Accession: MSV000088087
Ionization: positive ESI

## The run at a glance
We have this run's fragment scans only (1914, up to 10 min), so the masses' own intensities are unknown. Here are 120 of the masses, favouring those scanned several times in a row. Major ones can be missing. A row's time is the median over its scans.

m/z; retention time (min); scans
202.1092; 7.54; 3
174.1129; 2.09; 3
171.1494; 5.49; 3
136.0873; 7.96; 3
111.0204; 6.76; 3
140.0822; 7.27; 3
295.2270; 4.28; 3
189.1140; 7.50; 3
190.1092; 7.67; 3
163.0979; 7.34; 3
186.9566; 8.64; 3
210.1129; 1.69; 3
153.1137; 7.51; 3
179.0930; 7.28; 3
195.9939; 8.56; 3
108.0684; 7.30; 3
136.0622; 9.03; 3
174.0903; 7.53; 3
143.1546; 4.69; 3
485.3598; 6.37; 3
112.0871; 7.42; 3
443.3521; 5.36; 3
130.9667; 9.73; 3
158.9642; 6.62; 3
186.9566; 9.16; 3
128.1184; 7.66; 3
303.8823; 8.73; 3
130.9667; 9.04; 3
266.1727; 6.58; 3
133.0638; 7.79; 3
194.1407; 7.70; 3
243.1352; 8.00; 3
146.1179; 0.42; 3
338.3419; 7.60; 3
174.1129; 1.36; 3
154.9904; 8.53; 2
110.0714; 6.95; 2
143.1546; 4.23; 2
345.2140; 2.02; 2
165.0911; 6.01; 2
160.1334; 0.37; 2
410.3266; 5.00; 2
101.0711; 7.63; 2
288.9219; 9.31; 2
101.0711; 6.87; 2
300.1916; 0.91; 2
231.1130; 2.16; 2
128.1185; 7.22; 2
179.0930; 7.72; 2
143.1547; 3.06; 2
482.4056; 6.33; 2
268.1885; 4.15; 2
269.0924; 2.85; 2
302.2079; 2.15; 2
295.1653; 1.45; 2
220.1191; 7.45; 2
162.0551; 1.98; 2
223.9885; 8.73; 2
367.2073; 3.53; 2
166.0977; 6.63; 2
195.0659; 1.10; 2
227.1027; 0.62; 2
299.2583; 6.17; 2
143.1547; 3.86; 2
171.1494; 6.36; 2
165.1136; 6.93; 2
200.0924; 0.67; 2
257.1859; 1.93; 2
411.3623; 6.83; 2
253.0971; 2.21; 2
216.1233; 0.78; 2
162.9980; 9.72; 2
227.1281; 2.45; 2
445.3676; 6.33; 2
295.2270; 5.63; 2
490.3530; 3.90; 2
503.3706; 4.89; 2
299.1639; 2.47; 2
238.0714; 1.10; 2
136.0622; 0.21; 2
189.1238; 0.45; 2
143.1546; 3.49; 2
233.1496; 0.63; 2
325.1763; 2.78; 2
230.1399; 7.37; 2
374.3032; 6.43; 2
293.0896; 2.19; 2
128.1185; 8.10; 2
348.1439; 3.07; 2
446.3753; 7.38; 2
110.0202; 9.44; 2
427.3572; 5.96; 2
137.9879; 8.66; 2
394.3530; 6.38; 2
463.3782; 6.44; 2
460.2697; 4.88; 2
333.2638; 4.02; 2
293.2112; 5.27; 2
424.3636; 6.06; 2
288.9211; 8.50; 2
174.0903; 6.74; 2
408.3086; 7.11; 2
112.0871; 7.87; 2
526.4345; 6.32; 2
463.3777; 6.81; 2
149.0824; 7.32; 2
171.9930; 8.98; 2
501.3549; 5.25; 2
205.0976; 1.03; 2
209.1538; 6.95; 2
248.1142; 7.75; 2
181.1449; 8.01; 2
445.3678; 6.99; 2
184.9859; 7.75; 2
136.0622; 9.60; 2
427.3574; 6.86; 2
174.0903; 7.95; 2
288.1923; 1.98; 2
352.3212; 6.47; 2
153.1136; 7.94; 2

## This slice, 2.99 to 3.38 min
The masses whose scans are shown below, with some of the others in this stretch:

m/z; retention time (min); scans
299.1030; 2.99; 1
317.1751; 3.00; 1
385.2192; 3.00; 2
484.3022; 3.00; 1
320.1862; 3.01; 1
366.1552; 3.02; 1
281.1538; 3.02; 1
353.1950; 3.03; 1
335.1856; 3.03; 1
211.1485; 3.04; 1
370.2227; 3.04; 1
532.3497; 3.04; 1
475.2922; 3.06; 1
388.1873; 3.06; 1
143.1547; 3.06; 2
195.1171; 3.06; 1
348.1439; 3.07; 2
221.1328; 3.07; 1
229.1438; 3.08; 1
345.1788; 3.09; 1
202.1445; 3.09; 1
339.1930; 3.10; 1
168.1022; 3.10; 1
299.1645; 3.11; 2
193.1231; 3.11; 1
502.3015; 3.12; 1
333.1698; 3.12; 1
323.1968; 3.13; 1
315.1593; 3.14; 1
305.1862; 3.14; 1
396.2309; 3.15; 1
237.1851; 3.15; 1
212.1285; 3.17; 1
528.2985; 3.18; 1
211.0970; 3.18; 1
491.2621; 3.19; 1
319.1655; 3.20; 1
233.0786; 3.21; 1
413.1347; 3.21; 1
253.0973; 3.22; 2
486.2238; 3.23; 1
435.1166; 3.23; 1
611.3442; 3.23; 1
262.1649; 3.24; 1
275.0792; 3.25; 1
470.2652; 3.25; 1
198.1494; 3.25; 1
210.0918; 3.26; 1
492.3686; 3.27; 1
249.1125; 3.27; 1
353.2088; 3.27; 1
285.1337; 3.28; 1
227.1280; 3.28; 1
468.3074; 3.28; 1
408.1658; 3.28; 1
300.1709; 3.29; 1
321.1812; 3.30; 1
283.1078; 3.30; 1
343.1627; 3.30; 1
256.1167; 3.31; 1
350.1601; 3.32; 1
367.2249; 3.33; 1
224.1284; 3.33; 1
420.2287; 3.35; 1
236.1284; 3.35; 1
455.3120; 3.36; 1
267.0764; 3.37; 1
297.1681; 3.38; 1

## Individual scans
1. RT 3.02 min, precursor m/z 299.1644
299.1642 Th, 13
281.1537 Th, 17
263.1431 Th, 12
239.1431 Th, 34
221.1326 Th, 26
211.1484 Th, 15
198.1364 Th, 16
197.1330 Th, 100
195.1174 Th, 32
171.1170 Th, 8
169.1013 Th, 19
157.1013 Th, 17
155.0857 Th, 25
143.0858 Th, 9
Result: Ion formula C19H23O3+; adduct and structure open. (p = 1.00).
Assigned peaks: m/z 299.1642 precursor | m/z 281.1537 C19H21O2+ loss of H2O | m/z 263.1431 C19H19O+ loss of 2 H2O | m/z 239.1431 C17H19O+ loss of C2H4O2 | m/z 221.1326 C17H17+ loss of C2H6O3 | m/z 211.1484 C16H19+ loss of C3H4O3 | m/z 197.1330 C15H17+ | m/z 195.1174 C15H15+ | m/z 171.1170 C13H15+ | m/z 169.1013 C13H13+ | m/z 157.1013 C12H13+ | m/z 155.0857 C12H11+ | m/z 143.0858 C11H11+

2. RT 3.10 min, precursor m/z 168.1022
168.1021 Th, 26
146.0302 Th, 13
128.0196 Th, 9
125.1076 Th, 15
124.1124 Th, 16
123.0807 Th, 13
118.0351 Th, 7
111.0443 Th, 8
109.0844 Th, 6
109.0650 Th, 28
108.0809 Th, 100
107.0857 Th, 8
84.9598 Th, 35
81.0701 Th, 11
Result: C9H14NO2+; most likely C9H13NO2 as [M+H]+. No structure assigned. This scan alone may not settle the call. (p = 0.84).
Assigned peaks: m/z 168.1021 precursor | m/z 124.1124 C8H14N+ loss of CO2 | m/z 123.0807 C8H11O+ loss of CH3NO | m/z 111.0443 C6H7O2+ loss of C3H7N | m/z 109.0650 C7H9O+ loss of C2H5NO | m/z 108.0809 C7H10N+ loss of C2H4O2 | m/z 107.0857 C8H11+ loss of CH3NO2 | m/z 81.0701 C6H9+ loss of C3H5NO2

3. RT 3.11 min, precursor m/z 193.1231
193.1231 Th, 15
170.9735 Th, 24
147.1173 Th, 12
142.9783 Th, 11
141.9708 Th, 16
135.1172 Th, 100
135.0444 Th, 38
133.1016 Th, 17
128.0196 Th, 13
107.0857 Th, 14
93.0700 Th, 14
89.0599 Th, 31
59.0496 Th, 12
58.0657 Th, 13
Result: Ion formula C12H17O2+; adduct and structure open. (p = 0.92).
Assigned peaks: m/z 193.1231 precursor | m/z 147.1173 C11H15+ loss of CH2O2 | m/z 135.1172 C10H15+ loss of C2H2O2 | m/z 135.0444 C8H7O2+ loss of C4H10 | m/z 133.1016 C10H13+ loss of C2H4O2 | m/z 107.0857 C8H11+ loss of C4H6O2 | m/z 93.0700 C7H9+ | m/z 59.0496 C3H7O+

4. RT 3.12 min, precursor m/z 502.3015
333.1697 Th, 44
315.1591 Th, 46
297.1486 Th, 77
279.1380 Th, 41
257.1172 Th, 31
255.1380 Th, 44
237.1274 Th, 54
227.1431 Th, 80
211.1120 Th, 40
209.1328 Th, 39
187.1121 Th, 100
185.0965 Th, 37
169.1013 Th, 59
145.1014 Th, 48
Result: C25H44NO9+; most likely C25H40O9 as [M+NH4]+. No structure assigned. (p = 0.95).
Assigned peaks: m/z 257.1172 C16H17O3+ | m/z 255.1380 C17H19O2+ | m/z 237.1274 C17H17O+ | m/z 227.1431 C16H19O+ | m/z 211.1120 C15H15O+ | m/z 209.1328 C16H17+ | m/z 187.1121 C13H15O+ | m/z 185.0965 C13H13O+ | m/z 169.1013 C13H13+ | m/z 145.1014 C11H13+

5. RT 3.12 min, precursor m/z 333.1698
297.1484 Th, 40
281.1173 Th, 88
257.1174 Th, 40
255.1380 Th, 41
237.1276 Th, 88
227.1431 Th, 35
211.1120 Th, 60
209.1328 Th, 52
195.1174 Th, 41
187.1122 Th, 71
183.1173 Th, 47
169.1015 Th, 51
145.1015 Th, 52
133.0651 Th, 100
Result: Ion formula C19H25O5+; adduct and structure open. (p = 0.99).
Assigned peaks: m/z 297.1484 C19H21O3+ loss of 2 H2O | m/z 281.1173 C18H17O3+ | m/z 257.1174 C16H17O3+ loss of C3H8O2 | m/z 255.1380 C17H19O2+ loss of C2H6O3 | m/z 237.1276 C17H17O+ | m/z 227.1431 C16H19O+ | m/z 211.1120 C15H15O+ | m/z 209.1328 C16H17+ | m/z 195.1174 C15H15+ | m/z 187.1122 C13H15O+ | m/z 183.1173 C14H15+ | m/z 169.1015 C13H13+ | m/z 145.1015 C11H13+ | m/z 133.0651 C9H9O+

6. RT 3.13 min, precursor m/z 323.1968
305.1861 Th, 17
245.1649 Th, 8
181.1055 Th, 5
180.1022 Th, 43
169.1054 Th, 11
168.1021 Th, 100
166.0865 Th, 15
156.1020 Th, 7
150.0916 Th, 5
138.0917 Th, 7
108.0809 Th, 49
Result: Ion formula probably C17H27N2O4+. (p = 0.64).
Assigned peaks: m/z 305.1861 C17H25N2O3+ loss of H2O | m/z 245.1649 C15H21N2O+ loss of C2H6O3 | m/z 180.1022 C10H14NO2+ | m/z 168.1021 C9H14NO2+ | m/z 166.0865 C9H12NO2+ | m/z 156.1020 C8H14NO2+ | m/z 150.0916 C9H12NO+ | m/z 138.0917 C8H12NO+ | m/z 108.0809 C7H10N+

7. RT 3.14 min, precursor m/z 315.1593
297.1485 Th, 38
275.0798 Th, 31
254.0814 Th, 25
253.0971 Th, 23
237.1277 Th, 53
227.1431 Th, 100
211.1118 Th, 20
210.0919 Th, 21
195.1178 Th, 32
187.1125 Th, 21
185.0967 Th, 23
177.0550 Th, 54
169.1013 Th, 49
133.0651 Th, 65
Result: Precursor ion composition C19H23O4+; no structure assigned.
Assigned peaks: m/z 297.1485 C19H21O3+ loss of H2O | m/z 237.1277 C17H17O+ loss of C2H6O3 | m/z 227.1431 C16H19O+ loss of C3H4O3 | m/z 211.1118 C15H15O+ | m/z 195.1178 C15H15+ | m/z 187.1125 C13H15O+ | m/z 185.0967 C13H13O+ | m/z 177.0550 C10H9O3+ | m/z 169.1013 C13H13+ | m/z 133.0651 C9H9O+

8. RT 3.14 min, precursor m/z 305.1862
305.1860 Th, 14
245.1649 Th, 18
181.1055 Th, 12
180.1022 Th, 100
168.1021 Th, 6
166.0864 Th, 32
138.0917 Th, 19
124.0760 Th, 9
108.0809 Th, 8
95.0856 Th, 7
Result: Ion formula C17H25N2O3+; adduct and structure open. (p = 0.98).
Assigned peaks: m/z 305.1860 precursor | m/z 245.1649 C15H21N2O+ loss of C2H4O2 | m/z 180.1022 C10H14NO2+ | m/z 168.1021 C9H14NO2+ | m/z 166.0864 C9H12NO2+ | m/z 138.0917 C8H12NO+ | m/z 124.0760 C7H10NO+ | m/z 108.0809 C7H10N+ | m/z 95.0856 C7H11+

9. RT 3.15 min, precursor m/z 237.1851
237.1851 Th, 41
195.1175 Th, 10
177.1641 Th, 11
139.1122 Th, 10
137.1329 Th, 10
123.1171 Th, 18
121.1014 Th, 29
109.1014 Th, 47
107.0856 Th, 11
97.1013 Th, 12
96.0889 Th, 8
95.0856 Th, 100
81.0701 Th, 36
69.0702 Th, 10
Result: C15H25O2+; most likely C15H24O2 as [M+H]+. No structure assigned. (p = 0.87).
Assigned peaks: m/z 237.1851 precursor | m/z 177.1641 C13H21+ loss of C2H4O2 | m/z 139.1122 C9H15O+ loss of C6H10O | m/z 137.1329 C10H17+ | m/z 123.1171 C9H15+ | m/z 121.1014 C9H13+ | m/z 109.1014 C8H13+ | m/z 107.0856 C8H11+ | m/z 97.1013 C7H13+ | m/z 95.0856 C7H11+ | m/z 81.0701 C6H9+ | m/z 69.0702 C5H9+

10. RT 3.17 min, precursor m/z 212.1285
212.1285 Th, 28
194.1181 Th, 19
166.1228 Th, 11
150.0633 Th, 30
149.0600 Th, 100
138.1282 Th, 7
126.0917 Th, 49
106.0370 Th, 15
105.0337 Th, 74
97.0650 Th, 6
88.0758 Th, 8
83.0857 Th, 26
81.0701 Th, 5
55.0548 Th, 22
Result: Ion formula C11H18NO3+; adduct and structure open. (p = 1.00).
Assigned peaks: m/z 212.1285 precursor | m/z 194.1181 C11H16NO2+ loss of H2O | m/z 166.1228 C10H16NO+ loss of CH2O2 | m/z 149.0600 C9H9O2+ | m/z 105.0337 C7H5O+ | m/z 97.0650 C6H9O+ | m/z 83.0857 C6H11+ | m/z 81.0701 C6H9+ | m/z 55.0548 C4H7+

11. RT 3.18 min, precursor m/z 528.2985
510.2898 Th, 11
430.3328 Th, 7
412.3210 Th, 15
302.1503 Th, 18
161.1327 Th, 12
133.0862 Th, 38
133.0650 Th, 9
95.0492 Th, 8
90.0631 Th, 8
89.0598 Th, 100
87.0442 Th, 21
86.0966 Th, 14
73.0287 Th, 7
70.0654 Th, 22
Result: C27H46NO7S+; most likely C27H45NO7S as [M+H]+. No structure assigned. This scan alone may not settle the call. (p = 0.77).
Assigned peaks: m/z 510.2898 C27H44NO6S+ loss of H2O | m/z 430.3328 C27H44NO3+ loss of H2O4S | m/z 161.1327 C12H17+ | m/z 133.0650 C9H9O+ | m/z 95.0492 C6H7O+ | m/z 87.0442 C4H7O2+ | m/z 86.0966 C5H12N+ | m/z 73.0287 C3H5O2+ | m/z 70.0654 C4H8N+

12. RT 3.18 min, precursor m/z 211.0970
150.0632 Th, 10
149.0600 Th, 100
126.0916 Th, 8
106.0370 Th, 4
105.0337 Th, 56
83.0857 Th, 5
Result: Likely 2-(2-Hydroxyethoxy)ethyl benzoate, O=C(OCCOCCO)c1ccccc1 (C11H14O4, [M+H]+). (p = 0.75). Class: Benzene and substituted derivatives.
Assigned peaks: m/z 149.0600 C9H9O2+ loss of C2H6O2 | m/z 105.0337 C7H5O+ benzoyl | m/z 83.0857 C6H11+
Chance of each structure for C11H14O4 [M+H]+: 2-(2-Hydroxyethoxy)ethyl benzoate, O=C(OCCOCCO)c1ccccc1 0.75 | something else 0.25

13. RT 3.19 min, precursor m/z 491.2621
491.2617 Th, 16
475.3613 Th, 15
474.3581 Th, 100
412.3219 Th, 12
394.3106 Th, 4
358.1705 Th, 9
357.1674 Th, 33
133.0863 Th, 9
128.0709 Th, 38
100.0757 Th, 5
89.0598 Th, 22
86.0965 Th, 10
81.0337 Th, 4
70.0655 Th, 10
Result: Small ions: 133.0863 C6H13O3+, 128.0709 C6H10NO2+, 89.0598 C4H9O2+, 86.0965 C5H12N+, 70.0655 C4H8N+.

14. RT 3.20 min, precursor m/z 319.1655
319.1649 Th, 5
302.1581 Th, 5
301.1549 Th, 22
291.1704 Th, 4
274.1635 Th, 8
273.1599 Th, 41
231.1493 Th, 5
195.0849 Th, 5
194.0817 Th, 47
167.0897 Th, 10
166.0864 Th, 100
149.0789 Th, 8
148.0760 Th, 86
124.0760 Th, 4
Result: C17H23N2O4+; most likely C17H22N2O4 as [M+H]+. No structure assigned. (p = 0.96).
Assigned peaks: m/z 319.1649 precursor | m/z 301.1549 C17H21N2O3+ loss of H2O | m/z 291.1704 C16H23N2O3+ loss of CO | m/z 273.1599 C16H21N2O2+ loss of CH2O2 | m/z 231.1493 C14H19N2O+ loss of C3H4O3 | m/z 194.0817 C10H12NO3+ | m/z 166.0864 C9H12NO2+ | m/z 148.0760 C9H10NO+ | m/z 124.0760 C7H10NO+

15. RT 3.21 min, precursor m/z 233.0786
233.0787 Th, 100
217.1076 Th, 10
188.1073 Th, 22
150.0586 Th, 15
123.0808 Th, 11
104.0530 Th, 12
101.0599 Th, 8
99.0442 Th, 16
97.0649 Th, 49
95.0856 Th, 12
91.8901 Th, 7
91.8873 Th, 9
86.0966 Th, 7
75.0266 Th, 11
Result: Comes out with scan 12, and together they fit one molecule, C11H14O4, as [M+H]+ there and [M+Na]+ here. From this scan alone: Small ions: 123.0808 C8H11O+, 101.0599 C5H9O2+, 99.0442 C5H7O2+, 97.0649 C6H9O+, 95.0856 C7H11+, 86.0966 C5H12N+.

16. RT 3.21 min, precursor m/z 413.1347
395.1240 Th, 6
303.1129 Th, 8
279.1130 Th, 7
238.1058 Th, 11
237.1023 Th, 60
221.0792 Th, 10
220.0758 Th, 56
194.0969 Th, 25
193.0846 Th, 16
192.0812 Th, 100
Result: Tentatively carbamazepine N-glucuronide, O=C(O)C1OC(NC(=O)N2c3ccccc3C=Cc3ccccc32)C(O)C(O)C1O (C21H20N2O7, [M+H]+). (p = 0.54). Class: Benzazepines.
Assigned peaks: m/z 395.1240 C21H19N2O6+ loss of H2O | m/z 303.1129 C19H15N2O2+ | m/z 279.1130 C17H15N2O2+ | m/z 237.1023 C15H13N2O+ | m/z 220.0758 C15H10NO+ | m/z 194.0969 C14H12N+ | m/z 192.0812 C14H10N+
Chance of each structure for C21H20N2O7 [M+H]+: carbamazepine N-glucuronide, O=C(O)C1OC(NC(=O)N2c3ccccc3C=Cc3ccccc32)C(O)C(O)C1O 0.54 | O=C(O)C1OC(O)C(NC(=O)N2c3ccccc3C=Cc3ccccc32)C(O)C1O (in silico) 0.03 | something else 0.43

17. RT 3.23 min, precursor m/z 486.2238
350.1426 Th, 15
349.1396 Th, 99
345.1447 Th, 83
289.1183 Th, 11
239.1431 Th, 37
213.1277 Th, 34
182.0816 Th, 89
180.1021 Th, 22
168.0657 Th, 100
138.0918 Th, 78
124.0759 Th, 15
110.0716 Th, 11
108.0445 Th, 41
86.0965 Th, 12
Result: Tentative formulas, best first: C25H32N3O7+, score 0.51. If right, neutral C25H31N3O7, [M+H]+. Assuming C25H32N3O7+: fragments: 349.1396 C17H21N2O6+, 345.1447 C18H21N2O5+, 289.1183 C15H17N2O4+, 239.1431 C17H19O+, 213.1277 C15H17O+, 182.0816 C9H12NO3+, 180.1021 C10H14NO2+, 168.0657 C8H10NO3+, 138.0918 C8H12NO+, 124.0759 C7H10NO+, 110.0716 C5H8N3+, 108.0445 C6H6NO+, 86.0965 C5H12N+.

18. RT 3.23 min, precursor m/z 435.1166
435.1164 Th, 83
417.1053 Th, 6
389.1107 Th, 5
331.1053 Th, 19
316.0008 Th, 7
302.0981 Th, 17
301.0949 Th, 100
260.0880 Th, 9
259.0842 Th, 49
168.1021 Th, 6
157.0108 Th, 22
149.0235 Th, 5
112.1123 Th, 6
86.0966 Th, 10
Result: Elutes with scan 16, and the two masses fit one molecule, C21H20N2O7, as [M+H]+ there and [M+Na]+ here. That would make the ion C21H20N2NaO7+.
Assigned peaks: m/z 435.1164 precursor | m/z 417.1053 C21H18N2NaO6+ loss of H2O | m/z 389.1107 C20H18N2NaO5+ loss of CH2O2 | m/z 331.1053 C18H16N2NaO3+ | m/z 301.0949 C17H14N2NaO2+ | m/z 259.0842 C15H12N2NaO+ | m/z 168.1021 C9H14NO2+ | m/z 157.0108 C4H6NaO5+ | m/z 149.0235 C8H5O3+ | m/z 112.1123 C7H14N+ | m/z 86.0966 C5H12N+

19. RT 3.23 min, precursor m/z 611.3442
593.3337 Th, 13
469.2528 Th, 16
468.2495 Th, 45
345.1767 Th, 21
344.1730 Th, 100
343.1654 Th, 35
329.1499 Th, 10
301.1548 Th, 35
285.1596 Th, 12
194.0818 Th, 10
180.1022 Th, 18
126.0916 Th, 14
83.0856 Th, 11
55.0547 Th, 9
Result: C33H47N4O7+; most likely C33H46N4O7 as [M+H]+. No structure assigned. (p = 0.97). Class: Tetrapyrroles and derivatives.
Assigned peaks: m/z 593.3337 C33H45N4O6+ loss of H2O | m/z 468.2495 C26H34N3O5+ | m/z 344.1730 C19H24N2O4+• | m/z 343.1654 C19H23N2O4+ | m/z 329.1499 C18H21N2O4+ | m/z 301.1548 C17H21N2O3+ | m/z 285.1596 C17H21N2O2+ | m/z 194.0818 C10H12NO3+ | m/z 180.1022 C10H14NO2+ | m/z 126.0916 C7H12NO+ | m/z 83.0856 C6H11+ | m/z 55.0547 C4H7+

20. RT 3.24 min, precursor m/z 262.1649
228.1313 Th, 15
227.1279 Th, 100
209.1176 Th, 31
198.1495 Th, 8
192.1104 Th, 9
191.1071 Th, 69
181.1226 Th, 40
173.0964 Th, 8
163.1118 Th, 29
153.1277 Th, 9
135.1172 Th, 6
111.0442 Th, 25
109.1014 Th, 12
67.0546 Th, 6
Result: C12H24NO5+; most likely C12H20O5 as [M+NH4]+. No structure assigned. (p = 0.99).
Assigned peaks: m/z 227.1279 C12H19O4+ loss of H2O + NH3 | m/z 209.1176 C12H17O3+ loss of 2 H2O + NH3 | m/z 198.1495 C11H20NO2+ loss of CH2O2 + H2O | m/z 191.1071 C12H15O2+ | m/z 181.1226 C11H17O2+ | m/z 173.0964 C12H13O+ | m/z 163.1118 C11H15O+ | m/z 153.1277 C10H17O+ | m/z 135.1172 C10H15+ | m/z 111.0442 C6H7O2+ | m/z 109.1014 C8H13+ | m/z 67.0546 C5H7+

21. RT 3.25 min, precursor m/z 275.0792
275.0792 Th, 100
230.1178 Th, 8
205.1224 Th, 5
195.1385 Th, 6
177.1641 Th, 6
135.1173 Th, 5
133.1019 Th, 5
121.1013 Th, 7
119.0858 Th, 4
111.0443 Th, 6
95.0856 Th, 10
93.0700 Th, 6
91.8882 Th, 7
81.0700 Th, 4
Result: Ion formula C15H12N2NaO2+; adduct and structure open. Another ion of the same compound would help confirm this.

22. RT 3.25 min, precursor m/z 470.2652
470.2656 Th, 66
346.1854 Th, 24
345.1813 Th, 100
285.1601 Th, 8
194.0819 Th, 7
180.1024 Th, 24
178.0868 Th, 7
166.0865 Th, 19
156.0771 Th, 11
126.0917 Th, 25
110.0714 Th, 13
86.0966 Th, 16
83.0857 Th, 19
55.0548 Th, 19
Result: Ion formula C26H36N3O5+; adduct and structure open. May be an in-source fragment. (p = 0.93).
Assigned peaks: m/z 470.2656 precursor | m/z 345.1813 C19H25N2O4+ | m/z 285.1601 C17H21N2O2+ | m/z 194.0819 C10H12NO3+ | m/z 180.1024 C10H14NO2+ | m/z 178.0868 C10H12NO2+ | m/z 166.0865 C9H12NO2+ | m/z 156.0771 C6H10N3O2+ | m/z 126.0917 C7H12NO+ | m/z 110.0714 C5H8N3+ | m/z 86.0966 C5H12N+ | m/z 83.0857 C6H11+ | m/z 55.0548 C4H7+

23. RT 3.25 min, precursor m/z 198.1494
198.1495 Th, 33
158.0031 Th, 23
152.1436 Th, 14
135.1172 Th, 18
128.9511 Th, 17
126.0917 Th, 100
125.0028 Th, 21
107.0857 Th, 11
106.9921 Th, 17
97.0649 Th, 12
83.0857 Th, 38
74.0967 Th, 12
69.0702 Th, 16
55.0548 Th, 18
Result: Ion formula probably C11H20NO2+. This scan alone may not settle the call. (p = 0.71).
Assigned peaks: m/z 198.1495 precursor | m/z 152.1436 C10H18N+ loss of CH2O2 | m/z 135.1172 C10H15+ loss of CH5NO2 | m/z 126.0917 C7H12NO+ loss of C4H8O | m/z 107.0857 C8H11+ loss of C3H9NO2 | m/z 97.0649 C6H9O+ | m/z 83.0857 C6H11+ | m/z 74.0967 C4H12N+ | m/z 69.0702 C5H9+ | m/z 55.0548 C4H7+

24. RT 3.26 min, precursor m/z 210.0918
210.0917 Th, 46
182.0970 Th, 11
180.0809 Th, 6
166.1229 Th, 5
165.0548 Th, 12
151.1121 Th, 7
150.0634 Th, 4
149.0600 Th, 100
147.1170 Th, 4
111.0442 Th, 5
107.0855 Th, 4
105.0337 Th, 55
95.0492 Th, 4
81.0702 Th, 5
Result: Precursor loses CO to 182.0970.

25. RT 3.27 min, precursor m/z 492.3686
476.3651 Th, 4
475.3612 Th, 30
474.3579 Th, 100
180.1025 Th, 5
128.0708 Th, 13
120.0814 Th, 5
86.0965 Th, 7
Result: C29H50NO5+; most likely C29H49NO5 as [M+H]+. No structure assigned. (p = 0.89). Class: Steroids and steroid derivatives.
Assigned peaks: m/z 474.3579 C29H48NO4+ loss of H2O | m/z 180.1025 C10H14NO2+ | m/z 128.0708 C6H10NO2+ | m/z 120.0814 C8H10N+ | m/z 86.0965 C5H12N+

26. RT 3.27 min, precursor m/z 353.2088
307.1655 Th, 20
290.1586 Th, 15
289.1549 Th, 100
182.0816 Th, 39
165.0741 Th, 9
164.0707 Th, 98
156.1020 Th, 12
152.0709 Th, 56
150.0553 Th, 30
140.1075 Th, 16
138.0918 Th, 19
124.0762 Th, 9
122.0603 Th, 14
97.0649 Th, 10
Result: Ion formula probably C19H25N6O+. Another ion of the same compound would help confirm this.

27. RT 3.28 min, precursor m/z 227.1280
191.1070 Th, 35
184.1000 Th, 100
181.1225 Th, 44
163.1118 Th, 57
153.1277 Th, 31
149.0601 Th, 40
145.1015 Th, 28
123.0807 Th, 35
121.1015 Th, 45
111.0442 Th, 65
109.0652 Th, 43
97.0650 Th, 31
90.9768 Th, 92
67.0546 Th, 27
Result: Appears at about the same time as scan 20, and together they fit one molecule, C12H20O5, as [M+NH4]+ there and [M+H-H2O]+ here. Going by this scan only: Precursor loses 2 H2O to 191.1070, CH2O2 to 181.1225, CH2O2 + H2O to 163.1118, C2H2O3 to 153.1277. Small ions: 163.1118 C11H15O+, 153.1277 C10H17O+, 123.0807 C8H11O+, 121.1015 C9H13+, 111.0442 C6H7O2+, 109.0652 C7H9O+, 97.0650 C6H9O+, 67.0546 C5H7+.

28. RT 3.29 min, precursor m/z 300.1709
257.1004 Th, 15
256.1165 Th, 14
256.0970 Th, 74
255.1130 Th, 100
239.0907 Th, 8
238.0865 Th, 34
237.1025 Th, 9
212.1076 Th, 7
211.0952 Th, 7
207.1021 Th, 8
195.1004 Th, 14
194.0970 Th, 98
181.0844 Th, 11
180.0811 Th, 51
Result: Ion formula probably C17H22N3O2+. (p = 0.89).
Assigned peaks: m/z 255.1130 C15H15N2O2+ loss of C2H7N | m/z 237.1025 C15H13N2O+ | m/z 212.1076 C14H14NO+ loss of C3H8N2O | m/z 194.0970 C14H12N+ | m/z 180.0811 C13H10N+

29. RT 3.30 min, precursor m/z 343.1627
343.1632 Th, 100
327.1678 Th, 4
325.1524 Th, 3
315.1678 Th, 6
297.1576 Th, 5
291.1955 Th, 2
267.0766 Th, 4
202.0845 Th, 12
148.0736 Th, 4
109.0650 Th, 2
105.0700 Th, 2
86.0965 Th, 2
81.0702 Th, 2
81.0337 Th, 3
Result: C17H24N2NaO4+; most likely C17H24N2O4 as [M+Na]+. No structure assigned. (p = 0.81).
Assigned peaks: m/z 343.1632 precursor | m/z 325.1524 C17H22N2NaO3+ loss of H2O | m/z 315.1678 C16H24N2NaO3+ loss of CO | m/z 297.1576 C16H22N2NaO2+ loss of CH2O2 | m/z 202.0845 C10H13NNaO2+ | m/z 148.0736 C7H11NNaO+ | m/z 109.0650 C7H9O+ | m/z 105.0700 C8H9+ | m/z 86.0965 C5H12N+ | m/z 81.0702 C6H9+ | m/z 81.0337 C5H5O+
Chance of each structure for C17H24N2O4 [M+Na]+: COC(=O)C(Cc1ccccc1)NC(=O)C(CC(C)C)NC=O 0.23 | 5-formamido-6-oxo-6-(4-phenylbutylamino)hexanoic acid, O=CNC(CCCC(=O)O)C(=O)NCCCCc1ccccc1 0.03 | something else 0.74

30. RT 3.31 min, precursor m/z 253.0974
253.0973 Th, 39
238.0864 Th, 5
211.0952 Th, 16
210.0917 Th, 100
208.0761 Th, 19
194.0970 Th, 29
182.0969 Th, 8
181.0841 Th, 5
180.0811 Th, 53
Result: [M+H]+ of C15H12N2O2. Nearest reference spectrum Carbamazepine-10,11-epoxide, NC(=O)N1c2ccccc2C2OC2c2ccccc21; the fit is partial, so an isomer is as likely.
Assigned peaks: m/z 253.0973 precursor | m/z 210.0917 C14H12NO+ loss of HNCO | m/z 208.0761 C14H10NO+ loss of CH3NO | m/z 182.0969 C13H12N+ loss of C2HNO2 | m/z 180.0811 C13H10N+ loss of C2H3NO2

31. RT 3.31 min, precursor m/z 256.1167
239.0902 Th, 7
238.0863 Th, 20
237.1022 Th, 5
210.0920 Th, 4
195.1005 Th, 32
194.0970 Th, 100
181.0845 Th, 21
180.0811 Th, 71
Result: Ion formula probably C16H18NS+. (p = 0.59).
Assigned peaks: m/z 194.0970 C14H12N+ loss of C2H6S | m/z 180.0811 C13H10N+ loss of C3H8S

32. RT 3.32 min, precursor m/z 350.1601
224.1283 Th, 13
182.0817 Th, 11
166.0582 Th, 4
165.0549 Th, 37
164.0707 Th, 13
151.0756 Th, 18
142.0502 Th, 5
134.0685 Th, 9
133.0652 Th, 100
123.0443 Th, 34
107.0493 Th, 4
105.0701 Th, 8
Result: C18H24NO6+; most likely C18H20O6 as [M+NH4]+. No structure assigned. (p = 0.77).
Assigned peaks: m/z 224.1283 C12H18NO3+ | m/z 182.0817 C9H12NO3+ | m/z 165.0549 C9H9O3+ | m/z 164.0707 C9H10NO2+ | m/z 151.0756 C9H11O2+ | m/z 133.0652 C9H9O+ | m/z 123.0443 C7H7O2+ | m/z 107.0493 C7H7O+ | m/z 105.0701 C8H9+
Chance of each structure for C18H20O6 [M+NH4]+: O=C(CCc1ccc(O)c(O)c1)OCCC(O)c1ccc(O)cc1 (in silico) 0.12 | something else 0.88

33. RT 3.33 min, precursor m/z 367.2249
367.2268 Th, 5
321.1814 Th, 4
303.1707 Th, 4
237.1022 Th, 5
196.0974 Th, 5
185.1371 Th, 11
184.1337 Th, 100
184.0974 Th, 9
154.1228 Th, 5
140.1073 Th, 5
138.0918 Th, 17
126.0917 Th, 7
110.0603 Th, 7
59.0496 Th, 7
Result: Small ions: 154.1228 C9H16NO+, 140.1073 C8H14NO+, 138.0918 C8H12NO+, 126.0917 C7H12NO+, 110.0603 C6H8NO+, 59.0496 C3H7O+.

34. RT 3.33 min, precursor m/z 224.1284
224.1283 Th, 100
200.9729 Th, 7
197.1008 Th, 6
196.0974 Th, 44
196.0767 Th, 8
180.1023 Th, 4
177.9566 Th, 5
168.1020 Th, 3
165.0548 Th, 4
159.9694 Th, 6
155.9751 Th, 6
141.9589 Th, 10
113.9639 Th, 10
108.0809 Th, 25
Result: Ion formula probably C12H18NO3+. (p = 0.62).
Assigned peaks: m/z 224.1283 precursor | m/z 196.0974 C10H14NO3+ loss of C2H4 | m/z 180.1023 C10H14NO2+ loss of C2H4O | m/z 168.1020 C9H14NO2+ loss of C3H4O | m/z 165.0548 C9H9O3+ loss of C3H9N | m/z 108.0809 C7H10N+

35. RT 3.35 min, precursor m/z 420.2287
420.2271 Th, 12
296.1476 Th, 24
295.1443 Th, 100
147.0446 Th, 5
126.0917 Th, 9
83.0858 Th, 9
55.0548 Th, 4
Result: Ion formula probably C25H30N3O3+. (p = 0.71).
Assigned peaks: m/z 420.2271 precursor | m/z 295.1443 C18H19N2O2+ | m/z 147.0446 C9H7O2+ | m/z 126.0917 C7H12NO+ | m/z 83.0858 C6H11+ | m/z 55.0548 C4H7+

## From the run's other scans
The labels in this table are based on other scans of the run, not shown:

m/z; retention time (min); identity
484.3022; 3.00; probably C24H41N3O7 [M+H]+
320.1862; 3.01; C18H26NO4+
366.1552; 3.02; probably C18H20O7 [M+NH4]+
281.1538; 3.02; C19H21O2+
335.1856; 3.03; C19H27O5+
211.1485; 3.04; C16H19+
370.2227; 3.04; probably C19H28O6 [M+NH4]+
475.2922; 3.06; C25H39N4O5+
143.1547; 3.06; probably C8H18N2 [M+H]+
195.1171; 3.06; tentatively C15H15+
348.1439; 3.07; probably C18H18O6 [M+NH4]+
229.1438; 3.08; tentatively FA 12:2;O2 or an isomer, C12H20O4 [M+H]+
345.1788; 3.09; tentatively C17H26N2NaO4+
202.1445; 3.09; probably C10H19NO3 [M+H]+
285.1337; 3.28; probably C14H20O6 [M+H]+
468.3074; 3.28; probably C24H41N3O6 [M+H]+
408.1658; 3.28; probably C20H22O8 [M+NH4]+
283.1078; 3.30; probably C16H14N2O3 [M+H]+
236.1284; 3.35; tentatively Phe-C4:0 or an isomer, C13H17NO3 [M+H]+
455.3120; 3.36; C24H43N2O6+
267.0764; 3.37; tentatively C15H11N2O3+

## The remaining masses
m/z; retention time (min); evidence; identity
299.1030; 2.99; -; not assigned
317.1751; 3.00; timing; probably [M+H-2H2O]+ of the molecule that gives 370.2227 (C19H28O6)
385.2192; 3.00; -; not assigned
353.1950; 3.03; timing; probably [M+H]+ of the molecule that gives 370.2227 (C19H28O6)
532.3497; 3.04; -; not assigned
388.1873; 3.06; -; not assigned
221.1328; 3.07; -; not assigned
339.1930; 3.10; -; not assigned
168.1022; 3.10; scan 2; probably C9H13NO2 [M+H]+
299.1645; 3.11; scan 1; C19H23O3+
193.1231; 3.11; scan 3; C12H17O2+
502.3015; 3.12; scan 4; probably C25H40O9 [M+NH4]+
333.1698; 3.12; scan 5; C19H25O5+
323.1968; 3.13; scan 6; tentatively C17H27N2O4+
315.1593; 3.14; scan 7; C19H23O4+
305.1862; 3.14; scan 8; C17H25N2O3+
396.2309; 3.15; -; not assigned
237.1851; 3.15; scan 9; probably C15H24O2 [M+H]+
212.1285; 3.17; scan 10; C11H18NO3+
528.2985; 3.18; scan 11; probably C27H45NO7S [M+H]+
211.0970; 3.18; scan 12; likely 2-(2-Hydroxyethoxy)ethyl benzoate, C11H14O4 [M+H]+, usually a lab contaminant
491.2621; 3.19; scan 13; not assigned
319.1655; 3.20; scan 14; probably C17H22N2O4 [M+H]+
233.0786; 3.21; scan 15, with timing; probably [M+Na]+ of the molecule that gives 211.0970 (likely 2-(2-Hydroxyethoxy)ethyl benzoate), usually a lab contaminant
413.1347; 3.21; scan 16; tentatively carbamazepine N-glucuronide, C21H20N2O7 [M+H]+
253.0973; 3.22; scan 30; tentatively Carbamazepine-10,11-epoxide or an isomer, C15H12N2O2 [M+H]+
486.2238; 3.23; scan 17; not assigned
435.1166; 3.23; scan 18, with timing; probably [M+Na]+ of the molecule that gives 413.1347 (tentatively carbamazepine N-glucuronide)
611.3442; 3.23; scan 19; probably C33H46N4O7 [M+H]+
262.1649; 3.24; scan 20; probably C12H20O5 [M+NH4]+
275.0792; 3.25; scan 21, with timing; probably [M+Na]+ of the molecule that gives 253.0973 (tentatively Carbamazepine-10,11-epoxide or an isomer)
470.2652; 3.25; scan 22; probably C26H36N3O5+
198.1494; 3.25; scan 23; tentatively C11H20NO2+
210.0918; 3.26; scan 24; not assigned
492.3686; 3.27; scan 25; probably C29H49NO5 [M+H]+
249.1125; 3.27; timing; probably [M+H-2H2O]+ of the molecule that gives 285.1337 (C14H20O6)
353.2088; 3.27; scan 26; tentatively C19H25N6O+
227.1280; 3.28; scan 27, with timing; probably [M+H-H2O]+ of the molecule that gives 262.1649 (C12H20O5)
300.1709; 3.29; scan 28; tentatively C17H22N3O2+
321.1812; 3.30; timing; probably [M+H]+ of the molecule that gives 343.1627 (C17H24N2O4)
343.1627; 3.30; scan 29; probably C17H24N2O4 [M+Na]+
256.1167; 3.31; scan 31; tentatively C16H18NS+
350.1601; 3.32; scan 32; probably C18H20O6 [M+NH4]+
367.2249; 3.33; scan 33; not assigned
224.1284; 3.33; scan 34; tentatively C12H18NO3+
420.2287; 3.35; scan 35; tentatively C25H30N3O3+
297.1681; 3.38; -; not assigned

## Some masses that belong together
- At 3.04 min, 3 masses probably come from one molecule, C19H28O6: 370.2227 [M+NH4]+, 353.1950 [M+H]+ and 317.1751 [M+H-2H2O]+.
- At 3.18 min, 2 masses probably come from one molecule, likely 2-(2-Hydroxyethoxy)ethyl benzoate (C11H14O4), usually a lab contaminant: 211.0970 [M+H]+ and 233.0786 [M+Na]+.
- At 3.21 min, 2 masses probably come from one molecule, tentatively carbamazepine N-glucuronide (C21H20N2O7): 413.1347 [M+H]+ and 435.1166 [M+Na]+.
- At 3.22 min, 2 masses probably come from one molecule, tentatively Carbamazepine-10,11-epoxide or an isomer (C15H12N2O2): 253.0973 [M+H]+ and 275.0792 [M+Na]+.
- At 3.24 min, 2 masses probably come from one molecule, C12H20O5: 262.1649 [M+NH4]+ and 227.1280 [M+H-H2O]+.
- At 3.28 min, 2 masses probably come from one molecule, C14H20O6: 285.1337 [M+H]+ and 249.1125 [M+H-2H2O]+.
- At 3.30 min, 2 masses probably come from one molecule, C17H24N2O4: 343.1627 [M+Na]+ and 321.1812 [M+H]+.